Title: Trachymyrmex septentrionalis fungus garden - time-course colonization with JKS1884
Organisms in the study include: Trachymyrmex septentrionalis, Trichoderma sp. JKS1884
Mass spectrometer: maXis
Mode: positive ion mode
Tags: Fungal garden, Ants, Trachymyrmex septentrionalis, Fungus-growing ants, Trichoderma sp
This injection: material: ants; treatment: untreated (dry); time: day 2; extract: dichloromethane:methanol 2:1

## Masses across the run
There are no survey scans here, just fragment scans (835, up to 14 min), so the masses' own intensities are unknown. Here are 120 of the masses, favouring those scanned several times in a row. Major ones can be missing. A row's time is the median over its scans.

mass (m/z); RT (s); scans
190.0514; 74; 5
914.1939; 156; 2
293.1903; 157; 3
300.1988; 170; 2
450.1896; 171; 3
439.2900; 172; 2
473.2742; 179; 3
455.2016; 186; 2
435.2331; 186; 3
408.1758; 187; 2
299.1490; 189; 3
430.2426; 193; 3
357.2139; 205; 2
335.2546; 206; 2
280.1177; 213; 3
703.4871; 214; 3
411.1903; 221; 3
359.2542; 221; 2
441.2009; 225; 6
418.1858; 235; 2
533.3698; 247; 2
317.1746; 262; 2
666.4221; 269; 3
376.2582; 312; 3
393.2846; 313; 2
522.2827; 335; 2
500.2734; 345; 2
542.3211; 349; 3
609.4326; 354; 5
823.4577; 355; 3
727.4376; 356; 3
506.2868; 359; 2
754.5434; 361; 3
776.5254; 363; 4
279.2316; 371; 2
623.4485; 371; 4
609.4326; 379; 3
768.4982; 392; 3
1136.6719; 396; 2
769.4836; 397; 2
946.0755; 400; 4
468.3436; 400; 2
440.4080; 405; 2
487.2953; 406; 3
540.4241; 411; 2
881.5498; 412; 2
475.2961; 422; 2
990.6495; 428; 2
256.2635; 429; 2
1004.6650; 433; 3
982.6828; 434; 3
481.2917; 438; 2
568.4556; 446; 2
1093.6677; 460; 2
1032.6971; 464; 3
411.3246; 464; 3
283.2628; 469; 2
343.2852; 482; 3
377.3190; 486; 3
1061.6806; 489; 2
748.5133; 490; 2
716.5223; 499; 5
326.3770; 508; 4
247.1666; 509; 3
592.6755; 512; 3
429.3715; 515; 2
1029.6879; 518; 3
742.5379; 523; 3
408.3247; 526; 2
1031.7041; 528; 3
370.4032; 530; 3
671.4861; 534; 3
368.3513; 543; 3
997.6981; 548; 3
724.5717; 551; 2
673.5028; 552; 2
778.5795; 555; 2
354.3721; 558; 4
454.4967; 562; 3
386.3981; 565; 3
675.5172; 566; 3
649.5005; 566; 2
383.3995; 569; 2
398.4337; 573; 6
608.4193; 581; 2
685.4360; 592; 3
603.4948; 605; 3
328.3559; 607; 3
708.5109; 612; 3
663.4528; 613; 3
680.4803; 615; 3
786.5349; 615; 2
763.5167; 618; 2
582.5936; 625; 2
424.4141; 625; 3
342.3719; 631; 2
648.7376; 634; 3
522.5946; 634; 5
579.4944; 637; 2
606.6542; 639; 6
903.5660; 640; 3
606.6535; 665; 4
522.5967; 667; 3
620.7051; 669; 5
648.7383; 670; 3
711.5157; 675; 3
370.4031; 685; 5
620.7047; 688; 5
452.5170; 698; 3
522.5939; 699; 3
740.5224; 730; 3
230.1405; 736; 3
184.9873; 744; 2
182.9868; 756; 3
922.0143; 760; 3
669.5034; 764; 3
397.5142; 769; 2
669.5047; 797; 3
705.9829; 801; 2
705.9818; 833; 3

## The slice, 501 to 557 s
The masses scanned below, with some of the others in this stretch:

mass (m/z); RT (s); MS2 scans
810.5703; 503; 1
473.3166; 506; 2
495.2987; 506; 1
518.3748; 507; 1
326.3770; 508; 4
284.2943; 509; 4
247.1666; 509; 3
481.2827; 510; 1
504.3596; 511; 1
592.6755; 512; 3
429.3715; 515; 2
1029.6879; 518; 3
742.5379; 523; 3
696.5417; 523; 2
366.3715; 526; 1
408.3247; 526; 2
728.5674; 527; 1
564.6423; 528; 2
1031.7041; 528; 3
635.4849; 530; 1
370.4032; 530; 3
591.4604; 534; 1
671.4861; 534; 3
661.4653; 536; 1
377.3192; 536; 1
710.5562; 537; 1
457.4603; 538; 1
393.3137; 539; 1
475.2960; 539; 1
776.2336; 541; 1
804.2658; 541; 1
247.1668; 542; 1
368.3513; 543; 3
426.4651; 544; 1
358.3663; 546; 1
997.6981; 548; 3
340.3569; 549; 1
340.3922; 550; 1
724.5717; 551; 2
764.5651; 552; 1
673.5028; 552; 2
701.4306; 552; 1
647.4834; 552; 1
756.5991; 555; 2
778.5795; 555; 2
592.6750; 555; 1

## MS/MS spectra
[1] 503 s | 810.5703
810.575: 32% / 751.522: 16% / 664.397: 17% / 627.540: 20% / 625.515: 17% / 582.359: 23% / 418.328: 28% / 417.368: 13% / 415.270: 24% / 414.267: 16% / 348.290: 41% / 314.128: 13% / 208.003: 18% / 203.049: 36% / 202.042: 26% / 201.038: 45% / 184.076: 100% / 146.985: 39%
No formula scored well. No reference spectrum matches.

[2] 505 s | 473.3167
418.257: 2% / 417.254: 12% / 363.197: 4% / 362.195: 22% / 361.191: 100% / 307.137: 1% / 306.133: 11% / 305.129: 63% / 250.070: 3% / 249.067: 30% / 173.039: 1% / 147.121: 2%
Formula candidates: C31H41N2O2+, score 0.13. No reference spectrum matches.

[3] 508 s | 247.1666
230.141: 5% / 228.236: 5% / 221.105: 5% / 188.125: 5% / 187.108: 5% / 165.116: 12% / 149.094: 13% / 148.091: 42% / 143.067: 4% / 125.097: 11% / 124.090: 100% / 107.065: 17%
The ion is C12H19N6+. A better scan would help confirm this. Some main peaks are unassigned, so the spectrum may be mixed.

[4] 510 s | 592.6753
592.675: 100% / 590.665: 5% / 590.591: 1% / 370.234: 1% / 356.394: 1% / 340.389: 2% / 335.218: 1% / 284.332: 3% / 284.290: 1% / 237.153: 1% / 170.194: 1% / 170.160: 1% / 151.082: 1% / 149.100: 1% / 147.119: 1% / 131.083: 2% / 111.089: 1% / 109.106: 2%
Best ion formula, uncertain: C41H86N+.

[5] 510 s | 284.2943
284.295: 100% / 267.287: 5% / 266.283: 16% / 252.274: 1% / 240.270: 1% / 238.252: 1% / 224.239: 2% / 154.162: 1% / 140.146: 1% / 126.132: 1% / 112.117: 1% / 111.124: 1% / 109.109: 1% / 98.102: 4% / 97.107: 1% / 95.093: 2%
The ion is C18H38NO+. A better scan would help confirm this.

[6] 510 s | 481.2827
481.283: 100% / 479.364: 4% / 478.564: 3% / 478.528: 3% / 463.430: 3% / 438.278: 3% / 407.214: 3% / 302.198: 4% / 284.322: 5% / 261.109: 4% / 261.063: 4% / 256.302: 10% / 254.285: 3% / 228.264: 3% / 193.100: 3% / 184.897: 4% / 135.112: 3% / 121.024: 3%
The ion is C28H43NaO3P+. Another ion of the same compound would help confirm this.

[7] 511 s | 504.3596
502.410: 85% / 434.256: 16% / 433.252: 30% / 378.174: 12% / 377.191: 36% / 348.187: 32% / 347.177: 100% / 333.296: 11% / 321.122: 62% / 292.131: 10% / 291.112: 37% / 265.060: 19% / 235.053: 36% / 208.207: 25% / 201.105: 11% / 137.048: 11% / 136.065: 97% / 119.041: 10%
Best ion formula, uncertain: C30H51NO3P+. A better scan would help confirm this.

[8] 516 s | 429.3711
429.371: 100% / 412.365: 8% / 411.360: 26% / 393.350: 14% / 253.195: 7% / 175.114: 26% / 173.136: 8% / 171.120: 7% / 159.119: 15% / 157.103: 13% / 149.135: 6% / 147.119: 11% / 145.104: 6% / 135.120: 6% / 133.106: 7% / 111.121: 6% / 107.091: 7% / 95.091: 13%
No formula scored well. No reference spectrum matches.

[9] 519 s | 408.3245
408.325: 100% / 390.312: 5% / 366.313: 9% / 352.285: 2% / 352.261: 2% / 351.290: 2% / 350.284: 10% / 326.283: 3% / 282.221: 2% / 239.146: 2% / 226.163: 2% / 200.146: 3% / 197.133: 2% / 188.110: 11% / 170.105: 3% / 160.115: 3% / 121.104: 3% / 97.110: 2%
No formula scored well. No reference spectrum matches.

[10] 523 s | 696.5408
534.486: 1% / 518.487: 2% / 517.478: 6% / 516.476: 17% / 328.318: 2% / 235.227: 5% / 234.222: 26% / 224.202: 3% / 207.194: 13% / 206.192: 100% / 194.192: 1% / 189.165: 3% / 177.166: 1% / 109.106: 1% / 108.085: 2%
A weak lead: HexCer 34:3;O2, C40H73NO8, [M+H]+. Confidence 0.60.
Peak formulas, by exact mass:
- 206.192 = C14H24N+
- 234.222 = C16H28N+

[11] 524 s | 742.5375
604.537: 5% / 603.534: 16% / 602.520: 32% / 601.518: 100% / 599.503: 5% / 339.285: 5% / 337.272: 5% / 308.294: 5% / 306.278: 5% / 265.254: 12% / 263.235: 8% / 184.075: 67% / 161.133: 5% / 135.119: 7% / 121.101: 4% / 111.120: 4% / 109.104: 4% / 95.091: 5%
The ion is C41H77NO8P+. Confidence 0.99. Class: Glycerophospholipids.
Peak formulas, by exact mass:
- 161.133 = C12H17+
- 184.075 = C5H15NO4P+
- 265.254 = C18H33O+
- 599.503 = C39H67O4+
- 603.534 = C39H71O4+

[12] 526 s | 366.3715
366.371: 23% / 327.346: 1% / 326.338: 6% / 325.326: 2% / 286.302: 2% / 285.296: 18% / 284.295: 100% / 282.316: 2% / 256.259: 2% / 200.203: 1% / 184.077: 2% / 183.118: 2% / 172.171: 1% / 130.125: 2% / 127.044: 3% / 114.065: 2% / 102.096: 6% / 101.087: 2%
[M+H]+ of C24H47NO; a weak lead is N-cyclohexyloctadecanamide, CCCCCCCCCCCCCCCCCC(=O)NC1CCCCC1 or something close to it. Confidence 0.63.
Peak formulas, by exact mass:
- 284.295 = C18H38NO+
- 366.371 = precursor

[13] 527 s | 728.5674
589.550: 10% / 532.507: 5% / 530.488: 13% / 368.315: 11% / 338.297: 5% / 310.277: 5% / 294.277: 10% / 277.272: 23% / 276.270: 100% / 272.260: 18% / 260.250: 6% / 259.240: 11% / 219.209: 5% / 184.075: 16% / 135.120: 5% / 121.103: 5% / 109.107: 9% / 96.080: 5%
[M+H]+ of HexCer 35:2;O3, C41H77NO9. Confidence 0.91.
Peak formulas, by exact mass:
- 96.080 = C6H10N+
- 272.260 = C16H34NO2+
- 276.270 = C19H34N+
- 310.277 = C19H36NO2+
- 530.488 = C39H62+•
- 589.550 = C38H71NO3+•

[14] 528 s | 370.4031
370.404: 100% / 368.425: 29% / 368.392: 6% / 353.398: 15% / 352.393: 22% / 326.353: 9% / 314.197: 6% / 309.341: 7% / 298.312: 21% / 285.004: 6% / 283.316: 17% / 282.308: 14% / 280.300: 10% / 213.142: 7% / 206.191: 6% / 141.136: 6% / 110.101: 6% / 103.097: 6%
Best ion formula, uncertain: C24H52NO+.

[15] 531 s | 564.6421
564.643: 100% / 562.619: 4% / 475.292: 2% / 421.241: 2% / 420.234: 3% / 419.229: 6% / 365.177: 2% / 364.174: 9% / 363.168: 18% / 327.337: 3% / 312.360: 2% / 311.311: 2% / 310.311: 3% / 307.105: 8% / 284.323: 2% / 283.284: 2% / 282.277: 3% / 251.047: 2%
Best ion formula, uncertain: C39H82N+. A better scan would help confirm this.

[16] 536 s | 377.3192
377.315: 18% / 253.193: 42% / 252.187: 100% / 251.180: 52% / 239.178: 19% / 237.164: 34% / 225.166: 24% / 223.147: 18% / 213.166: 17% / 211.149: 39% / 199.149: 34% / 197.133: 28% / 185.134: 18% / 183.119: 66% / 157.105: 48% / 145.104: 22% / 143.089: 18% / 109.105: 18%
Best ion formula, uncertain: C28H41+. Confidence 0.73.
Structure candidates, most likely first:
- CC(C)C(C)C=CC(C)C1CC=C2C3=C(CCC21C)C1(C)CCC(O)CC1=CC3 as [M+H-H2O]+ 8%
- CC(C)C(C)C=CC(C)C1CCC2C3=CC=C4C=CCCC4(C)C3=CCC21C as [M+H]+ 7%
- not listed 85%
Peak formulas, by exact mass:
- 183.119 = C14H15+
- 185.134 = C14H17+
- 197.133 = C15H17+
- 199.149 = C15H19+
- 211.149 = C16H19+
- 213.166 = C16H21+
- 225.166 = C17H21+
- 237.164 = C18H21+
- 251.180 = C19H23+
- 252.187 = C19H24+•

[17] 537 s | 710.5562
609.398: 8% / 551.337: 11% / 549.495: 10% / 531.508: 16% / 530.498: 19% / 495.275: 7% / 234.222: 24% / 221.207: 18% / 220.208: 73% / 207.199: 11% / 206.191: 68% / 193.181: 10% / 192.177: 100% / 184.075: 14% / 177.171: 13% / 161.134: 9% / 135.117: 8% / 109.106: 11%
Best ion formula, uncertain: C41H76NO8+. Confidence 0.59.
Peak formulas, by exact mass:
- 135.117 = C10H15+
- 161.134 = C12H17+
- 206.191 = C14H24N+
- 220.208 = C15H26N+
- 234.222 = C16H28N+
- 530.498 = C35H64NO2+

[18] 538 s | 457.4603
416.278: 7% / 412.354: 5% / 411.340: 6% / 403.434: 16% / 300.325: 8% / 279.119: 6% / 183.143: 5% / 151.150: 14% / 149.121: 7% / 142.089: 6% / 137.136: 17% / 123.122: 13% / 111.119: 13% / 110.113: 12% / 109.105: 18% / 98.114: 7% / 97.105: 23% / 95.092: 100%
Ion C29H61O3+, likely [M+H]+ of C29H60O3; structure open. Some main peaks are unassigned, so the spectrum may be mixed.

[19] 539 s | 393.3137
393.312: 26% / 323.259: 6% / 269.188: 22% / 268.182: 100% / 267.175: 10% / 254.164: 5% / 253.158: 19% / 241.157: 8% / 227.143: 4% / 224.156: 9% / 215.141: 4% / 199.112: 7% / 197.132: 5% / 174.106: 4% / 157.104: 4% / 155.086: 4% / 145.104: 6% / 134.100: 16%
Best ion formula, uncertain: C28H41O+. A better scan would help confirm this. Confidence 0.84.
Peak formulas, by exact mass:
- 155.086 = C12H11+
- 199.112 = C14H15O+
- 227.143 = C16H19O+
- 267.175 = C19H23O+
- 268.182 = C19H24O+•

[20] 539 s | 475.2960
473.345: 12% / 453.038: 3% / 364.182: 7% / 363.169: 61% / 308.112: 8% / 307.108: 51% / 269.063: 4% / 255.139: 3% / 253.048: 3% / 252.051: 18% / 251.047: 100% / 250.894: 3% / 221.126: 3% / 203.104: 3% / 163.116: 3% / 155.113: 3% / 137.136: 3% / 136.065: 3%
The ion is C28H44O4P+. A better scan would help confirm this.

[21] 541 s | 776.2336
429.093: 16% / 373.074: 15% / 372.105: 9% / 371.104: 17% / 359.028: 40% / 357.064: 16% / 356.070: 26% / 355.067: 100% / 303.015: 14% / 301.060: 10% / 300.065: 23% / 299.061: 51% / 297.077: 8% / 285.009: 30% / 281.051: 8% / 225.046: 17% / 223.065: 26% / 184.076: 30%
Reads as siloxane background ion. Confidence 0.95.

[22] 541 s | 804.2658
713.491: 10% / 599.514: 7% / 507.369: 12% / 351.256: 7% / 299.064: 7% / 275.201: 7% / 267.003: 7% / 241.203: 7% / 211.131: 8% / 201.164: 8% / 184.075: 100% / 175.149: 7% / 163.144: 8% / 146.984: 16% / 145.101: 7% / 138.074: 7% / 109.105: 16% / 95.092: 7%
Fragments with one fitting formula: 163.144 C7H19N2O2+, 145.101 C11H13+. No formula scored well. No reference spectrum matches.

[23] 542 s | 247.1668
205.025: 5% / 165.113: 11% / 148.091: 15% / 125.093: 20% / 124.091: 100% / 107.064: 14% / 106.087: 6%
Best ion formula, uncertain: C12H19N6+. A better scan would help confirm this. Some main peaks are unassigned, so the spectrum may be mixed.

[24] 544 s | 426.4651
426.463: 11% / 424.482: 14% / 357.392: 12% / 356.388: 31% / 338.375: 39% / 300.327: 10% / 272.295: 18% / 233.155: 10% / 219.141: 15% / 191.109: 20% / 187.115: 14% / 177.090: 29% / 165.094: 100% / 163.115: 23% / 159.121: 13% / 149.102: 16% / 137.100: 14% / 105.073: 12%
Best ion formula, uncertain: C28H60NO+. A better scan would help confirm this. Some main peaks are unassigned, so the spectrum may be mixed.

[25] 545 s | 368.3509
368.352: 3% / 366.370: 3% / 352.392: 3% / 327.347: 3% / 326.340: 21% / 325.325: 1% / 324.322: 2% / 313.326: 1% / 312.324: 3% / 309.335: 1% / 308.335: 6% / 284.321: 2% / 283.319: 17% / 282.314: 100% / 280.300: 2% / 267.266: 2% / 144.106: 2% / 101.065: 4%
The ion is C23H46NO2+. A better scan would help confirm this.

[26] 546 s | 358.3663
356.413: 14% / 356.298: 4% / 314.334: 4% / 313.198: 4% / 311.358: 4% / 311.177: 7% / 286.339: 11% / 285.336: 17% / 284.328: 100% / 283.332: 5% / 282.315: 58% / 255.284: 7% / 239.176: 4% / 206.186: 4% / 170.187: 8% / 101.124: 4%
The ion is C22H48NO2+. A better scan would help confirm this. Some main peaks are unassigned, so the spectrum may be mixed.

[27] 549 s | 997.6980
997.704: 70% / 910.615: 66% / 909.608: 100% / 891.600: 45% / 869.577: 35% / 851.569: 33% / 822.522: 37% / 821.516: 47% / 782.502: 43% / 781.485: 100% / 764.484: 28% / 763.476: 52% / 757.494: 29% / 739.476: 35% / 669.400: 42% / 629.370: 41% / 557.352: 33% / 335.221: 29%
Best ion formula, uncertain: C61H99NaO7P+. Another ion of the same compound would help confirm this.

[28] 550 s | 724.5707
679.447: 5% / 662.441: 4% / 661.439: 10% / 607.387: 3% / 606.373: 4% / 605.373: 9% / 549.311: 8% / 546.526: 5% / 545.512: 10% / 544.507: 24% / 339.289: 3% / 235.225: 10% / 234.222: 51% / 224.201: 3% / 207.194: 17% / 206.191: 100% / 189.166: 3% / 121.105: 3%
A weak lead: HexCer 36:3;O2, C42H77NO8, [M+H]+. Confidence 0.65.
Peak formulas, by exact mass:
- 206.191 = C14H24N+
- 234.222 = C16H28N+
- 546.526 = C36H68NO2+

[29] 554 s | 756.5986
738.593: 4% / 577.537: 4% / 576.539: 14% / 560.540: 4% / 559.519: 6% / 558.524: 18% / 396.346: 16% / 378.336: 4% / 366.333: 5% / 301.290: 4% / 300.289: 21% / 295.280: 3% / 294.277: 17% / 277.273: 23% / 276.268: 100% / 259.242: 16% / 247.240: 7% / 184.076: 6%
Ion C43H82NO9+, likely [M+H]+ of C43H81NO9; structure open. Confidence 0.97. Class: Sphingolipids.
Peak formulas, by exact mass:
- 184.076 = C12H10NO+
- 259.242 = C19H31+
- 276.268 = C19H34N+
- 560.540 = C37H70NO2+
- 576.539 = C37H70NO3+

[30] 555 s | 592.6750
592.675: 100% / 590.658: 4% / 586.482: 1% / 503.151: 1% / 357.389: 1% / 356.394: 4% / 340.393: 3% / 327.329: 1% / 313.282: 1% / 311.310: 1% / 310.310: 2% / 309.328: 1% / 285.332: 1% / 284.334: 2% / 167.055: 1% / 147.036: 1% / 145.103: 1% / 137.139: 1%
Best ion formula, uncertain: C41H86N+.

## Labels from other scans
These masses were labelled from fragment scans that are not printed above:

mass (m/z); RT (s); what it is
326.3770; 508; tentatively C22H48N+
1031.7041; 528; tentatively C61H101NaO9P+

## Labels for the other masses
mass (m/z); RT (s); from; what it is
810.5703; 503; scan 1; unlabelled
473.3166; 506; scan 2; unlabelled
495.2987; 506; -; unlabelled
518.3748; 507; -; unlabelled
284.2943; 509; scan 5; probably C18H38NO+
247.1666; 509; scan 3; probably C12H19N6+ (the spectrum may be mixed)
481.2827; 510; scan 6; probably C28H43NaO3P+
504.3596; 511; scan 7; tentatively C30H51NO3P+
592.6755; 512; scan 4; tentatively C41H86N+
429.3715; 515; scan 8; unlabelled
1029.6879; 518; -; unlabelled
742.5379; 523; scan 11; C41H77NO8P+
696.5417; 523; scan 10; tentatively HexCer 34:3;O2, C40H73NO8 [M+H]+
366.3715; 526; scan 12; tentatively N-cyclohexyloctadecanamide or an isomer, C24H47NO [M+H]+, usually a lab contaminant
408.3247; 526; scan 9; unlabelled
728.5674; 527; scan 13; HexCer 35:2;O3, C41H77NO9 [M+H]+
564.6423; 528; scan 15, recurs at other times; tentatively C39H82N+ (perhaps background, or a peak's tail)
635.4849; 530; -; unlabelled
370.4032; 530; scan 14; tentatively C24H52NO+
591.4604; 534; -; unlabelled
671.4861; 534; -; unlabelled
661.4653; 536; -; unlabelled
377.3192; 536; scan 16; tentatively C28H41+
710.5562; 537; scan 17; tentatively C41H76NO8+
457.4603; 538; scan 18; probably C29H60O3 [M+H]+ (the spectrum may be mixed)
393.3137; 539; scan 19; tentatively C28H41O+
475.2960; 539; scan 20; probably C28H44O4P+
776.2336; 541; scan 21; probably a siloxane background ion
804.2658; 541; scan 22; unlabelled
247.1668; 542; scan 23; tentatively C12H19N6+ (the spectrum may be mixed)
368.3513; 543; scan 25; probably C23H46NO2+
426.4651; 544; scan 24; tentatively C28H60NO+ (the spectrum may be mixed)
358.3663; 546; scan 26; probably C22H48NO2+ (the spectrum may be mixed)
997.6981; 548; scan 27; tentatively C61H99NaO7P+
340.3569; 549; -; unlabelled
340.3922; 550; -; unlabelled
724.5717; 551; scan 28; tentatively HexCer 36:3;O2, C42H77NO8 [M+H]+
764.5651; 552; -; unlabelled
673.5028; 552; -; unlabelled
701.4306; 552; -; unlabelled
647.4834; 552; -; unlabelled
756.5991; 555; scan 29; probably C43H81NO9 [M+H]+
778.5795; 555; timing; probably [M+Na]+ of the molecule that gives 756.5991 (C43H81NO9)
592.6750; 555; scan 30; tentatively C41H86N+

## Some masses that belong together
- At 555 s, 2 masses probably come from one molecule, C43H81NO9: 756.5991 [M+H]+ and 778.5795 [M+Na]+.